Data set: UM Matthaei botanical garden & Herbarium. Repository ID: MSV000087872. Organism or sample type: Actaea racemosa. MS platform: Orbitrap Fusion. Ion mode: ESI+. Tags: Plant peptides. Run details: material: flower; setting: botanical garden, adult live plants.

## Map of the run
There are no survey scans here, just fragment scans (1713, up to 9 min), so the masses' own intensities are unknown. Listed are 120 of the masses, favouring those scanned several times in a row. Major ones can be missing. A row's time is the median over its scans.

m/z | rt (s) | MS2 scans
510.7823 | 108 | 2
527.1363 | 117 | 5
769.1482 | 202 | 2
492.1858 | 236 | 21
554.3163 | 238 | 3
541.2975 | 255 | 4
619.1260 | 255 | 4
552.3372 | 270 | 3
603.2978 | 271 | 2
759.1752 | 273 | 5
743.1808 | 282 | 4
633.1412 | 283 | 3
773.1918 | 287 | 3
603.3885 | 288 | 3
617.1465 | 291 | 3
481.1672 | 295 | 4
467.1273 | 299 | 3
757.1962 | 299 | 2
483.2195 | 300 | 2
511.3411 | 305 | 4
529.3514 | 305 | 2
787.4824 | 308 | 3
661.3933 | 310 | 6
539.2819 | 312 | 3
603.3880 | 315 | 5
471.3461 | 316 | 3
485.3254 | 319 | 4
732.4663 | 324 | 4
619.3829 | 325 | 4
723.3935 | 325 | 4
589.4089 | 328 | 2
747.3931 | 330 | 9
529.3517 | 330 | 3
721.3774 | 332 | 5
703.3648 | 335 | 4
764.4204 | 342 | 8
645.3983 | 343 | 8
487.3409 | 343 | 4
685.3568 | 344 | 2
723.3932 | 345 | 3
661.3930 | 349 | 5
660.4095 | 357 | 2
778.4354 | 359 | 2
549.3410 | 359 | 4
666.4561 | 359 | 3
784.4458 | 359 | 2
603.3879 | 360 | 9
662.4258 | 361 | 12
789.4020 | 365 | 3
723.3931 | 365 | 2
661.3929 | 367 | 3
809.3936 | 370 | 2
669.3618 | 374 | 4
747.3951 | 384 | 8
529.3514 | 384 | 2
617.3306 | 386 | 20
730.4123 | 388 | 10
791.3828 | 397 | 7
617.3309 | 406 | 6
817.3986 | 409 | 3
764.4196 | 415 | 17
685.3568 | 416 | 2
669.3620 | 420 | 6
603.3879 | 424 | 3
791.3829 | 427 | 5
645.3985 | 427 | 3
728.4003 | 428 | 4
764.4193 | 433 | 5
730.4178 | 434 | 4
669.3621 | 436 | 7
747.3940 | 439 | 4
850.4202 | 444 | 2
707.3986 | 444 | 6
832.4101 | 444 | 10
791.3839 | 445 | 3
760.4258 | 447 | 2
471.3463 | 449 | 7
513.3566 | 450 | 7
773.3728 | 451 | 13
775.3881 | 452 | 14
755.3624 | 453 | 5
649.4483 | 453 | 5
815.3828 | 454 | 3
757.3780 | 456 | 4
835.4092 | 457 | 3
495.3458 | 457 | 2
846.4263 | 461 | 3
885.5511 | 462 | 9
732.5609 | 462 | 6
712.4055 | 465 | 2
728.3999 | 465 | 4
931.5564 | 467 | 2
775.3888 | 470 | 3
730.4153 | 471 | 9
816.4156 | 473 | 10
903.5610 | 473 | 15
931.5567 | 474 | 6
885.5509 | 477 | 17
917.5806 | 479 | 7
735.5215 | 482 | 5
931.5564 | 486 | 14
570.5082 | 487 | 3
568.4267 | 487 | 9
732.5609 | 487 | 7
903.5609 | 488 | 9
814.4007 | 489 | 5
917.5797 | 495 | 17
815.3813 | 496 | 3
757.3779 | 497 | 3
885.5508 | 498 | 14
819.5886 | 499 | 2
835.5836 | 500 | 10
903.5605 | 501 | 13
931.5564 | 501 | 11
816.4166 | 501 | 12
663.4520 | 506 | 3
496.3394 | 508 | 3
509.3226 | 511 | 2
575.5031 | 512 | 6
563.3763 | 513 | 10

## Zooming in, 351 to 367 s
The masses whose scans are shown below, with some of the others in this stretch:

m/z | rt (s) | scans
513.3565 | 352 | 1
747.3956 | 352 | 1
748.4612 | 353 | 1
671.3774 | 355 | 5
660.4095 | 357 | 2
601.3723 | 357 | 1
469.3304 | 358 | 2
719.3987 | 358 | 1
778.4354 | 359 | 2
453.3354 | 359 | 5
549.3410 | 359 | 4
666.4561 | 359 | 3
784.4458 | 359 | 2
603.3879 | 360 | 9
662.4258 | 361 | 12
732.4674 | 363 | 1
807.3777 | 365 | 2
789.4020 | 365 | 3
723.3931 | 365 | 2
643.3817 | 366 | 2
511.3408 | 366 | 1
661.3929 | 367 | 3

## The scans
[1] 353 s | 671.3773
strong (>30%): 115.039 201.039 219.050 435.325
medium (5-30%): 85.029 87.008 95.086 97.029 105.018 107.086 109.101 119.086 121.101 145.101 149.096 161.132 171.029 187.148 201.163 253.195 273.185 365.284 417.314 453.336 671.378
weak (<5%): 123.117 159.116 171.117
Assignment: Best ion formula, uncertain: C36H56NaO10+. This ion alone may not settle the call.
Annotated peaks:
  85.029 = C4H5O2+
  87.008 = C3H3O3+
  95.086 = C7H11+
  97.029 = C5H5O2+
  105.018 = C3H5O4+
  107.086 = C8H11+
  109.101 = C8H13+
  115.039 = C5H7O3+
  119.086 = C9H11+
  123.117 = C9H15+
  145.101 = C11H13+
  149.096 = C10H13O+
  161.132 = C12H17+
  171.029 = C7H7O5+
  171.117 = C13H15+
  201.163 = C15H21+
  219.050 = C8H11O7+
  253.195 = C19H25+
  273.185 = C18H25O2+
  671.378 = C36H56NaO10+ precursor

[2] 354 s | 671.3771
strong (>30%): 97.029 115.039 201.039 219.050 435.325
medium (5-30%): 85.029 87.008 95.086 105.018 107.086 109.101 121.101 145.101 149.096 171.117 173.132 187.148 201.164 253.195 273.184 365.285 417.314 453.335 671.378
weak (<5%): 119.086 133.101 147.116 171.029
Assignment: Best ion formula, uncertain: C36H56NaO10+. This ion alone may not settle the call.
Annotated peaks:
  85.029 = C4H5O2+
  87.008 = C3H3O3+
  95.086 = C7H11+
  97.029 = C5H5O2+
  105.018 = C3H5O4+
  107.086 = C8H11+
  109.101 = C8H13+
  115.039 = C5H7O3+
  119.086 = C9H11+
  133.101 = C10H13+
  145.101 = C11H13+
  147.116 = C11H15+
  149.096 = C10H13O+
  171.029 = C7H7O5+
  171.117 = C13H15+
  173.132 = C13H17+
  201.164 = C15H21+
  219.050 = C8H11O7+
  253.195 = C19H25+
  365.285 = C26H37O+
  671.378 = C36H56NaO10+ precursor

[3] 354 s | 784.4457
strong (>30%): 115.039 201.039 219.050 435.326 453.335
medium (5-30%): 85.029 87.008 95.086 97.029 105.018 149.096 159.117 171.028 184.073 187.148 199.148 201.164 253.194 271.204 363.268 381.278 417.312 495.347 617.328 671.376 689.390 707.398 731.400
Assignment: Best ion formula, uncertain: C40H66NO14+.
Annotated peaks:
  85.029 = C4H5O2+
  87.008 = C3H3O3+
  95.086 = C7H11+
  97.029 = C5H5O2+
  105.018 = C3H5O4+
  115.039 = C5H7O3+
  149.096 = C10H13O+
  171.028 = C7H7O5+
  199.148 = C15H19+
  201.164 = C15H21+
  219.050 = C8H11O7+
  253.194 = C19H25+
  363.268 = C26H35O+
  381.278 = C26H37O2+
  435.326 = C30H43O2+
  453.335 = C30H45O3+
  495.347 = C32H47O4+
  689.390 = C38H57O11+
  707.398 = C38H59O12+ (C2H7NO2 lost)
  731.400 = C40H59O12+ (2 H2O + NH3 lost)

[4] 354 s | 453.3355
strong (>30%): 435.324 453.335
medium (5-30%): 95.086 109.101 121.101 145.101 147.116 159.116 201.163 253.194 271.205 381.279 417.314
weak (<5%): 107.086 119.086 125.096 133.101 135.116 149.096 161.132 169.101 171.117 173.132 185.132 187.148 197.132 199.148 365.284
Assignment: Composition C30H45O3+; not identified further.
Annotated peaks:
  95.086 = C7H11+
  107.086 = C8H11+
  109.101 = C8H13+
  119.086 = C9H11+
  125.096 = C8H13O+
  133.101 = C10H13+
  135.116 = C10H15+
  145.101 = C11H13+
  147.116 = C11H15+
  149.096 = C10H13O+
  161.132 = C12H17+
  169.101 = C13H13+
  171.117 = C13H15+
  173.132 = C13H17+
  185.132 = C14H17+
  197.132 = C15H17+
  199.148 = C15H19+
  201.163 = C15H21+
  253.194 = C19H25+
  271.205 = C19H27O+ (C11H18O2 lost)
  365.284 = C26H37O+ (C4H8O2 lost)
  381.279 = C26H37O2+ (C4H8O lost)
  417.314 = C30H41O+ (2 H2O lost)
  435.324 = C30H43O2+ (H2O lost)
  453.335 = C30H45O3+ precursor

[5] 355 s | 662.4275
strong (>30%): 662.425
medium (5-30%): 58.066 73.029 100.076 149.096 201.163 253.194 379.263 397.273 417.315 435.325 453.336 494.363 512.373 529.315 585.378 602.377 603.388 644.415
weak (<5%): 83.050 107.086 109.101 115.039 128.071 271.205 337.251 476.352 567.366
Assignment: Composition C37H60NO9+; not identified further.
Annotated peaks:
  58.066 = C3H8N+
  73.029 = C3H5O2+
  83.050 = C5H7O+
  100.076 = C5H10NO+
  107.086 = C8H11+
  109.101 = C8H13+
  115.039 = C5H7O3+
  128.071 = C6H10NO2+
  149.096 = C10H13O+
  201.163 = C15H21+
  253.194 = C19H25+
  271.205 = C19H27O+
  379.263 = C26H35O2+
  397.273 = C26H37O3+
  435.325 = C30H43O2+
  453.336 = C30H45O3+
  476.352 = C29H48O5+•
  494.363 = C32H48NO3+ (C5H12O6 lost)
  512.373 = C32H50NO4+ (C5H10O5 lost)
  529.315 = C31H45O7+ (C6H15NO2 lost)
  567.366 = C35H51O6+
  585.378 = C35H53O7+ (C2H7NO2 lost)
  603.388 = C35H55O8+ (C2H5NO lost)
  644.415 = C37H58NO8+ (H2O lost)
  662.425 = C37H60NO9+ precursor

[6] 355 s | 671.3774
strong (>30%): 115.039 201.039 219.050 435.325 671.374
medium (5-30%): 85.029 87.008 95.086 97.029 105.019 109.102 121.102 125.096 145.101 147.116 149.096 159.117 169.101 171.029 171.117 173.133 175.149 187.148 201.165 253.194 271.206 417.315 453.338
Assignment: Fragments with one fitting formula: 173.133 C13H17+, 171.117 C13H15+, 169.101 C13H13+, 147.116 C11H15+, 145.101 C11H13+, 125.096 C8H13O+, 115.039 C5H7O3+, 109.102 C8H13+, 105.019 C3H5O4+, 97.029 C5H5O2+, 95.086 C7H11+, 87.008 C3H3O3+, 85.029 C4H5O2+. Ranked ion formulas (unconfirmed): C38H55O10+, score 0.31; C31H60O13P+, score 0.24.

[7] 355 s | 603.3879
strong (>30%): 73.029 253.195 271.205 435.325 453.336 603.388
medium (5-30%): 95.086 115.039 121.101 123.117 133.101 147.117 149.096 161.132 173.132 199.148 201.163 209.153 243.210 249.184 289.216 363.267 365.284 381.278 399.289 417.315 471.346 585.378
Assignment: Ion C35H55O8+, likely [M+H]+ of C35H54O8; structure open.
Annotated peaks:
  73.029 = C3H5O2+
  95.086 = C7H11+
  115.039 = C5H7O3+
  123.117 = C9H15+
  133.101 = C10H13+
  147.117 = C11H15+
  149.096 = C10H13O+
  161.132 = C12H17+
  173.132 = C13H17+
  199.148 = C15H19+
  201.163 = C15H21+
  209.153 = C13H21O2+
  243.210 = C18H27+
  249.184 = C16H25O2+
  253.195 = C19H25+
  271.205 = C19H27O+
  289.216 = C19H29O2+
  363.267 = C26H35O+
  365.284 = C26H37O+
  381.278 = C26H37O2+
  399.289 = C26H39O3+
  435.325 = C30H43O2+ (C5H12O6 lost)
  453.336 = C30H45O3+ (C5H10O5 lost)
  471.346 = C30H47O4+ (C5H8O4 lost)
  585.378 = C35H53O7+ (H2O lost)
  603.388 = C35H55O8+ precursor

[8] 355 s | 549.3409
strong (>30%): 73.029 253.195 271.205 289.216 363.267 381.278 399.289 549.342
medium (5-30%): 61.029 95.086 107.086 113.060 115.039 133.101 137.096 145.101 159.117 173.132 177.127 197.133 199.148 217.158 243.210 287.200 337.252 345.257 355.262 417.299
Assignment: Best ion formula, uncertain: C31H49O8+.
Annotated peaks:
  61.029 = C2H5O2+
  73.029 = C3H5O2+
  95.086 = C7H11+
  107.086 = C8H11+
  113.060 = C6H9O2+
  115.039 = C5H7O3+
  133.101 = C10H13+
  137.096 = C9H13O+
  145.101 = C11H13+
  173.132 = C13H17+
  177.127 = C12H17O+
  197.133 = C15H17+
  199.148 = C15H19+
  217.158 = C15H21O+
  243.210 = C18H27+
  253.195 = C19H25+
  271.205 = C19H27O+
  287.200 = C19H27O2+
  289.216 = C19H29O2+
  337.252 = C24H33O+
  355.262 = C24H35O2+ (C7H14O6 lost)
  381.278 = C26H37O2+ (C5H12O6 lost)
  399.289 = C26H39O3+ (C5H10O5 lost)
  417.299 = C26H41O4+ (C5H8O4 lost)
  549.342 = C31H49O8+ precursor

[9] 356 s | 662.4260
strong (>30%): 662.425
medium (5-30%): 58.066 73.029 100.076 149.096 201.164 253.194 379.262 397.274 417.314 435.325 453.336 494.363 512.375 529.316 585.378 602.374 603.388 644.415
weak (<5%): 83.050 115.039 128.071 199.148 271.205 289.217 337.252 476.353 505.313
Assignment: Composition C37H60NO9+; not identified further.
Annotated peaks:
  58.066 = C3H8N+
  73.029 = C3H5O2+
  83.050 = C5H7O+
  100.076 = C5H10NO+
  115.039 = C5H7O3+
  128.071 = C6H10NO2+
  149.096 = C10H13O+
  199.148 = C15H19+
  201.164 = C15H21+
  271.205 = C19H27O+
  289.217 = C19H29O2+
  337.252 = C24H33O+
  379.262 = C26H35O2+
  397.274 = C26H37O3+
  435.325 = C30H43O2+
  453.336 = C30H45O3+
  494.363 = C32H48NO3+ (C5H12O6 lost)
  512.375 = C32H50NO4+ (C5H10O5 lost)
  529.316 = C31H45O7+ (C6H15NO2 lost)
  585.378 = C35H53O7+ (C2H7NO2 lost)
  603.388 = C35H55O8+ (C2H5NO lost)
  644.415 = C37H58NO8+ (H2O lost)
  662.425 = C37H60NO9+ precursor

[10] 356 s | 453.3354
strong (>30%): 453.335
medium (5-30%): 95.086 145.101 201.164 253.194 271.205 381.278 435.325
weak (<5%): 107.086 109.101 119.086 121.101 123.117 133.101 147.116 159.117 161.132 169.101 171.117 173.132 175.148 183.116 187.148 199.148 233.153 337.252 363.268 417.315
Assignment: Composition C30H45O3+; not identified further.
Annotated peaks:
  95.086 = C7H11+
  107.086 = C8H11+
  109.101 = C8H13+
  119.086 = C9H11+
  123.117 = C9H15+
  133.101 = C10H13+
  145.101 = C11H13+
  147.116 = C11H15+
  161.132 = C12H17+
  169.101 = C13H13+
  171.117 = C13H15+
  173.132 = C13H17+
  175.148 = C13H19+
  183.116 = C14H15+
  199.148 = C15H19+
  201.164 = C15H21+
  233.153 = C15H21O2+
  253.194 = C19H25+
  271.205 = C19H27O+ (C11H18O2 lost)
  337.252 = C24H33O+ (C6H12O2 lost)
  363.268 = C26H35O+ (C4H10O2 lost)
  381.278 = C26H37O2+ (C4H8O lost)
  417.315 = C30H41O+ (2 H2O lost)
  435.325 = C30H43O2+ (H2O lost)
  453.335 = C30H45O3+ precursor

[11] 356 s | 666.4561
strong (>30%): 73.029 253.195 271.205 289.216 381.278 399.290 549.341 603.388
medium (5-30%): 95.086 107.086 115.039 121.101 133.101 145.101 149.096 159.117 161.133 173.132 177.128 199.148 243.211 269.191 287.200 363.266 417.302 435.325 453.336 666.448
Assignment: Ion C37H64NO9+, likely [M+NH4]+ of C37H60O9; structure open.
Annotated peaks:
  73.029 = C3H5O2+
  95.086 = C7H11+
  107.086 = C8H11+
  115.039 = C5H7O3+
  133.101 = C10H13+
  145.101 = C11H13+
  149.096 = C10H13O+
  161.133 = C12H17+
  173.132 = C13H17+
  177.128 = C12H17O+
  199.148 = C15H19+
  243.211 = C18H27+
  253.195 = C19H25+
  269.191 = C19H25O+
  271.205 = C19H27O+
  287.200 = C19H27O2+
  289.216 = C19H29O2+
  399.290 = C26H39O3+
  417.302 = C26H41O4+
  549.341 = C31H49O8+ (C6H15NO lost)
  603.388 = C35H55O8+

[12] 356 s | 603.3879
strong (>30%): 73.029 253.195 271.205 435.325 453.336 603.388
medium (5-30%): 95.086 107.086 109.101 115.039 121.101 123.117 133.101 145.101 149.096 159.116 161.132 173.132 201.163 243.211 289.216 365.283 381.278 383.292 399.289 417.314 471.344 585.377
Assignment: Ion C35H55O8+, likely [M+H]+ of C35H54O8; structure open.
Annotated peaks:
  73.029 = C3H5O2+
  95.086 = C7H11+
  107.086 = C8H11+
  109.101 = C8H13+
  115.039 = C5H7O3+
  123.117 = C9H15+
  133.101 = C10H13+
  145.101 = C11H13+
  149.096 = C10H13O+
  161.132 = C12H17+
  173.132 = C13H17+
  201.163 = C15H21+
  243.211 = C18H27+
  253.195 = C19H25+
  271.205 = C19H27O+
  289.216 = C19H29O2+
  365.283 = C26H37O+
  381.278 = C26H37O2+
  399.289 = C26H39O3+
  435.325 = C30H43O2+ (C5H12O6 lost)
  453.336 = C30H45O3+ (C5H10O5 lost)
  585.377 = C35H53O7+ (H2O lost)
  603.388 = C35H55O8+ precursor

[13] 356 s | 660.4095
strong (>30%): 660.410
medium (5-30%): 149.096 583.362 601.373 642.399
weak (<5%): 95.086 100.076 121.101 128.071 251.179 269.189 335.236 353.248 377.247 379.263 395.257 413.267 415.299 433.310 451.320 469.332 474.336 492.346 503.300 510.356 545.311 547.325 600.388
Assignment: Best ion formula, uncertain: C37H58NO9+.
Annotated peaks:
  95.086 = C7H11+
  100.076 = C5H10NO+
  128.071 = C6H10NO2+
  149.096 = C10H13O+
  251.179 = C19H23+
  269.189 = C19H25O+
  335.236 = C24H31O+
  353.248 = C24H33O2+
  377.247 = C26H33O2+
  379.263 = C26H35O2+
  395.257 = C26H35O3+
  433.310 = C30H41O2+
  451.320 = C30H43O3+
  474.336 = C29H46O5+•
  492.346 = C32H46NO3+ (C5H12O6 lost)
  503.300 = C29H43O7+ (C8H15NO2 lost)
  545.311 = C31H45O8+ (C6H13NO lost)
  547.325 = C31H47O8+ (C6H11NO lost)
  583.362 = C35H51O7+ (C2H7NO2 lost)
  600.388 = C35H54NO7+ (C2H4O2 lost)
  601.373 = C35H53O8+ (C2H5NO lost)
  642.399 = C37H56NO8+ (H2O lost)
  660.410 = C37H58NO9+ precursor

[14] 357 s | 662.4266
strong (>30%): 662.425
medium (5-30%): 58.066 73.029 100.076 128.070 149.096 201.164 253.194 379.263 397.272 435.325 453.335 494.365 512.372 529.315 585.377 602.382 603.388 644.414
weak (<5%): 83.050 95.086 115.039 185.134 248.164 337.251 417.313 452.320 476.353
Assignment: Composition C37H60NO9+; not identified further.
Annotated peaks:
  58.066 = C3H8N+
  73.029 = C3H5O2+
  83.050 = C5H7O+
  95.086 = C7H11+
  100.076 = C5H10NO+
  115.039 = C5H7O3+
  128.070 = C6H10NO2+
  149.096 = C10H13O+
  185.134 = C14H17+
  201.164 = C15H21+
  248.164 = C15H22NO2+
  253.194 = C19H25+
  337.251 = C24H33O+
  379.263 = C26H35O2+
  397.272 = C26H37O3+
  435.325 = C30H43O2+
  453.335 = C30H45O3+
  476.353 = C29H48O5+•
  494.365 = C32H48NO3+ (C5H12O6 lost)
  512.372 = C32H50NO4+ (C5H10O5 lost)
  529.315 = C31H45O7+ (C6H15NO2 lost)
  585.377 = C35H53O7+ (C2H7NO2 lost)
  602.382 = C35H54O8+•
  603.388 = C35H55O8+ (C2H5NO lost)
  644.414 = C37H58NO8+ (H2O lost)
  662.425 = C37H60NO9+ precursor

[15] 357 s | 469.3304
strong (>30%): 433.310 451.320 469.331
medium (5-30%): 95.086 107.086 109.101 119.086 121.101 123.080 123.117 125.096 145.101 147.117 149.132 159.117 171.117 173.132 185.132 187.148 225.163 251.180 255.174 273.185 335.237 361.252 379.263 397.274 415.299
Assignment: Composition C30H45O4+; not identified further. Likely class: Steroids and steroid derivatives.
Annotated peaks:
  95.086 = C7H11+
  107.086 = C8H11+
  109.101 = C8H13+
  119.086 = C9H11+
  123.080 = C8H11O+
  123.117 = C9H15+
  125.096 = C8H13O+
  145.101 = C11H13+
  147.117 = C11H15+
  149.132 = C11H17+
  171.117 = C13H15+
  173.132 = C13H17+
  185.132 = C14H17+
  225.163 = C17H21+
  251.180 = C19H23+
  255.174 = C18H23O+
  273.185 = C18H25O2+ (C12H20O2 lost)
  335.237 = C24H31O+ (C6H14O3 lost)
  379.263 = C26H35O2+ (C4H10O2 lost)
  397.274 = C26H37O3+ (C4H8O lost)
  415.299 = C30H39O+ (3 H2O lost)
  433.310 = C30H41O2+ (2 H2O lost)
  451.320 = C30H43O3+ (H2O lost)
  469.331 = C30H45O4+ precursor

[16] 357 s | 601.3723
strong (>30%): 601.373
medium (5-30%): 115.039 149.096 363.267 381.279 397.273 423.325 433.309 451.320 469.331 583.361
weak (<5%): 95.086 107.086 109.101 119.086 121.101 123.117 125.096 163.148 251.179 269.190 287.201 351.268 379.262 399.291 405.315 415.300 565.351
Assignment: Composition C35H53O8+; not identified further.
Annotated peaks:
  95.086 = C7H11+
  107.086 = C8H11+
  109.101 = C8H13+
  115.039 = C5H7O3+
  119.086 = C9H11+
  123.117 = C9H15+
  125.096 = C8H13O+
  149.096 = C10H13O+
  163.148 = C12H19+
  251.179 = C19H23+
  269.190 = C19H25O+
  287.201 = C19H27O2+
  351.268 = C25H35O+
  363.267 = C26H35O+
  379.262 = C26H35O2+
  381.279 = C26H37O2+
  397.273 = C26H37O3+
  399.291 = C26H39O3+
  405.315 = C29H41O+ (C6H12O7 lost)
  423.325 = C29H43O2+ (C6H10O6 lost)
  433.309 = C30H41O2+ (C5H12O6 lost)
  451.320 = C30H43O3+ (C5H10O5 lost)
  469.331 = C30H45O4+ (C5H8O4 lost)
  565.351 = C35H49O6+ (2 H2O lost)
  583.361 = C35H51O7+ (H2O lost)
  601.373 = C35H53O8+ precursor

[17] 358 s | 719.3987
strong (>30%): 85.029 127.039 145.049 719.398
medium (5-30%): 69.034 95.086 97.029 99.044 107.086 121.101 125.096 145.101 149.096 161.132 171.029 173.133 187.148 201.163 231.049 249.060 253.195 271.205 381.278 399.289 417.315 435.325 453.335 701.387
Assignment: Composition C39H59O12+; not identified further.
Annotated peaks:
  69.034 = C4H5O+
  85.029 = C4H5O2+
  95.086 = C7H11+
  97.029 = C5H5O2+
  99.044 = C5H7O2+
  107.086 = C8H11+
  125.096 = C8H13O+
  127.039 = C6H7O3+
  145.049 = C6H9O4+
  145.101 = C11H13+
  149.096 = C10H13O+
  161.132 = C12H17+
  171.029 = C7H7O5+
  173.133 = C13H17+
  201.163 = C15H21+
  231.049 = C9H11O7+
  249.060 = C9H13O8+
  253.195 = C19H25+
  271.205 = C19H27O+
  381.278 = C26H37O2+
  399.289 = C26H39O3+
  417.315 = C30H41O+
  435.325 = C30H43O2+
  453.335 = C30H45O3+
  701.387 = C39H57O11+ (H2O lost)
  719.398 = C39H59O12+ precursor

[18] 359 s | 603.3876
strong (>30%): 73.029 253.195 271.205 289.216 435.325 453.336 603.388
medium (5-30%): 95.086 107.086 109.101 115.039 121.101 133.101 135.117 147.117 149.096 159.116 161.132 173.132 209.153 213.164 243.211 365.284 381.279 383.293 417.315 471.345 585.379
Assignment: Ion C35H55O8+, likely [M+H]+ of C35H54O8; structure open.
Annotated peaks:
  73.029 = C3H5O2+
  95.086 = C7H11+
  107.086 = C8H11+
  109.101 = C8H13+
  115.039 = C5H7O3+
  133.101 = C10H13+
  135.117 = C10H15+
  147.117 = C11H15+
  149.096 = C10H13O+
  161.132 = C12H17+
  173.132 = C13H17+
  209.153 = C13H21O2+
  213.164 = C16H21+
  243.211 = C18H27+
  253.195 = C19H25+
  271.205 = C19H27O+
  289.216 = C19H29O2+
  365.284 = C26H37O+
  381.279 = C26H37O2+
  383.293 = C26H39O2+
  435.325 = C30H43O2+ (C5H12O6 lost)
  453.336 = C30H45O3+ (C5H10O5 lost)
  471.345 = C30H47O4+ (C5H8O4 lost)
  585.379 = C35H53O7+ (H2O lost)
  603.388 = C35H55O8+ precursor

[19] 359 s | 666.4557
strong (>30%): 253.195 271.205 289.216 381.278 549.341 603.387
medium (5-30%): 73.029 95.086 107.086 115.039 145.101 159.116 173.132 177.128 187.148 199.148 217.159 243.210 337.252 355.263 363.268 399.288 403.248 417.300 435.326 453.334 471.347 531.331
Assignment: Ion C37H64NO9+, likely [M+NH4]+ of C37H60O9; structure open.
Annotated peaks:
  73.029 = C3H5O2+
  95.086 = C7H11+
  107.086 = C8H11+
  115.039 = C5H7O3+
  145.101 = C11H13+
  173.132 = C13H17+
  177.128 = C12H17O+
  199.148 = C15H19+
  217.159 = C15H21O+
  243.210 = C18H27+
  253.195 = C19H25+
  271.205 = C19H27O+
  289.216 = C19H29O2+
  337.252 = C24H33O+
  355.263 = C24H35O2+
  363.268 = C26H35O+
  399.288 = C26H39O3+
  403.248 = C24H35O5+
  417.300 = C26H41O4+
  471.347 = C30H47O4+ (C7H17NO5 lost)
  549.341 = C31H49O8+ (C6H15NO lost)
  603.387 = C35H55O8+

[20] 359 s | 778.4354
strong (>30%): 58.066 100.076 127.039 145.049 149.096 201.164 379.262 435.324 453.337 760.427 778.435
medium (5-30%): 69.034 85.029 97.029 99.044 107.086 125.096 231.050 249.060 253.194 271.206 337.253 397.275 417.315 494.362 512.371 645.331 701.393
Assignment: Mass differences fit H2O to 760.427. Fragments with one fitting formula: 107.086 C8H11+, 100.076 C5H10NO+, 99.044 C5H7O2+, 97.029 C5H5O2+, 85.029 C4H5O2+, 69.034 C4H5O+, 58.066 C3H8N+.

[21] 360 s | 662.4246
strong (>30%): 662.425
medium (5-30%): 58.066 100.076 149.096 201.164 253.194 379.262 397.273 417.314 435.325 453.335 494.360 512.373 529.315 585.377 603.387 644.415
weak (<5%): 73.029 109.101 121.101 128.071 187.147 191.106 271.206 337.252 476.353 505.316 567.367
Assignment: Composition C37H60NO9+; not identified further.
Annotated peaks:
  58.066 = C3H8N+
  73.029 = C3H5O2+
  100.076 = C5H10NO+
  109.101 = C8H13+
  128.071 = C6H10NO2+
  149.096 = C10H13O+
  201.164 = C15H21+
  253.194 = C19H25+
  271.206 = C19H27O+
  337.252 = C24H33O+
  379.262 = C26H35O2+
  397.273 = C26H37O3+
  435.325 = C30H43O2+
  453.335 = C30H45O3+
  494.360 = C29H50O6+•
  505.316 = C29H45O7+ (C8H15NO2 lost)
  512.373 = C32H50NO4+ (C5H10O5 lost)
  529.315 = C31H45O7+ (C6H15NO2 lost)
  567.367 = C35H51O6+
  585.377 = C35H53O7+ (C2H7NO2 lost)
  603.387 = C35H55O8+ (C2H5NO lost)
  644.415 = C37H58NO8+ (H2O lost)
  662.425 = C37H60NO9+ precursor

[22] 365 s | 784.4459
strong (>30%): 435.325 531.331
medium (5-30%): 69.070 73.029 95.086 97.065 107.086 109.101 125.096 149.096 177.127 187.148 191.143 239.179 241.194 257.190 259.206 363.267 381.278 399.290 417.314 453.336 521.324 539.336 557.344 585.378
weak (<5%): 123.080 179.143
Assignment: Best ion formula, uncertain: C40H66NO14+. A better scan would help confirm this.
Annotated peaks:
  69.070 = C5H9+
  73.029 = C3H5O2+
  95.086 = C7H11+
  97.065 = C6H9O+
  107.086 = C8H11+
  109.101 = C8H13+
  123.080 = C8H11O+
  125.096 = C8H13O+
  149.096 = C10H13O+
  177.127 = C12H17O+
  179.143 = C12H19O+
  191.143 = C13H19O+
  239.179 = C18H23+
  241.194 = C18H25+
  257.190 = C18H25O+
  259.206 = C18H27O+
  363.267 = C26H35O+
  381.278 = C26H37O2+
  399.290 = C26H39O3+
  417.314 = C30H41O+
  435.325 = C30H43O2+
  453.336 = C30H45O3+
  531.331 = C31H47O7+
  585.378 = C35H53O7+ (C5H13NO7 lost)

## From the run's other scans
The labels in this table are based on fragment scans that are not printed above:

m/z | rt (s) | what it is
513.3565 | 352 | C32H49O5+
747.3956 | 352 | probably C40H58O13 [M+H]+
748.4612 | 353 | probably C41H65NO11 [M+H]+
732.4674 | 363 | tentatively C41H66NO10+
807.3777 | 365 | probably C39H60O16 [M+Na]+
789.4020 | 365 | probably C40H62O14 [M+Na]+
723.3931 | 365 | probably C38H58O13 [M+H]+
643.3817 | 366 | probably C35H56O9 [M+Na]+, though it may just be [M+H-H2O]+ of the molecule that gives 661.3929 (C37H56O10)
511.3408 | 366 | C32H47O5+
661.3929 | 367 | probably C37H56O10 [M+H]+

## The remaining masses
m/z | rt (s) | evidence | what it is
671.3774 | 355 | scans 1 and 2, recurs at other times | tentatively C36H56NaO10+ (perhaps background, or a peak's tail)
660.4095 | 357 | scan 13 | tentatively C37H58NO9+
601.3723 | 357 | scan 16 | C35H53O8+
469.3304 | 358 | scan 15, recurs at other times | C30H45O4+ (perhaps background, or a peak's tail)
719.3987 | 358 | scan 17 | C39H59O12+
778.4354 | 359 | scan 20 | unknown
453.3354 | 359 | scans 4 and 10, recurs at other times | C30H45O3+ (perhaps background, or a peak's tail)
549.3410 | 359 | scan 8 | tentatively C31H49O8+
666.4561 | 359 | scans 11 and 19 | probably C37H60O9 [M+NH4]+
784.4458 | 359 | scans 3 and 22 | tentatively C40H66NO14+
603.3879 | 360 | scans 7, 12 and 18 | probably C35H54O8 [M+H]+
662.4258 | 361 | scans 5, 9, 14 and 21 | C37H60NO9+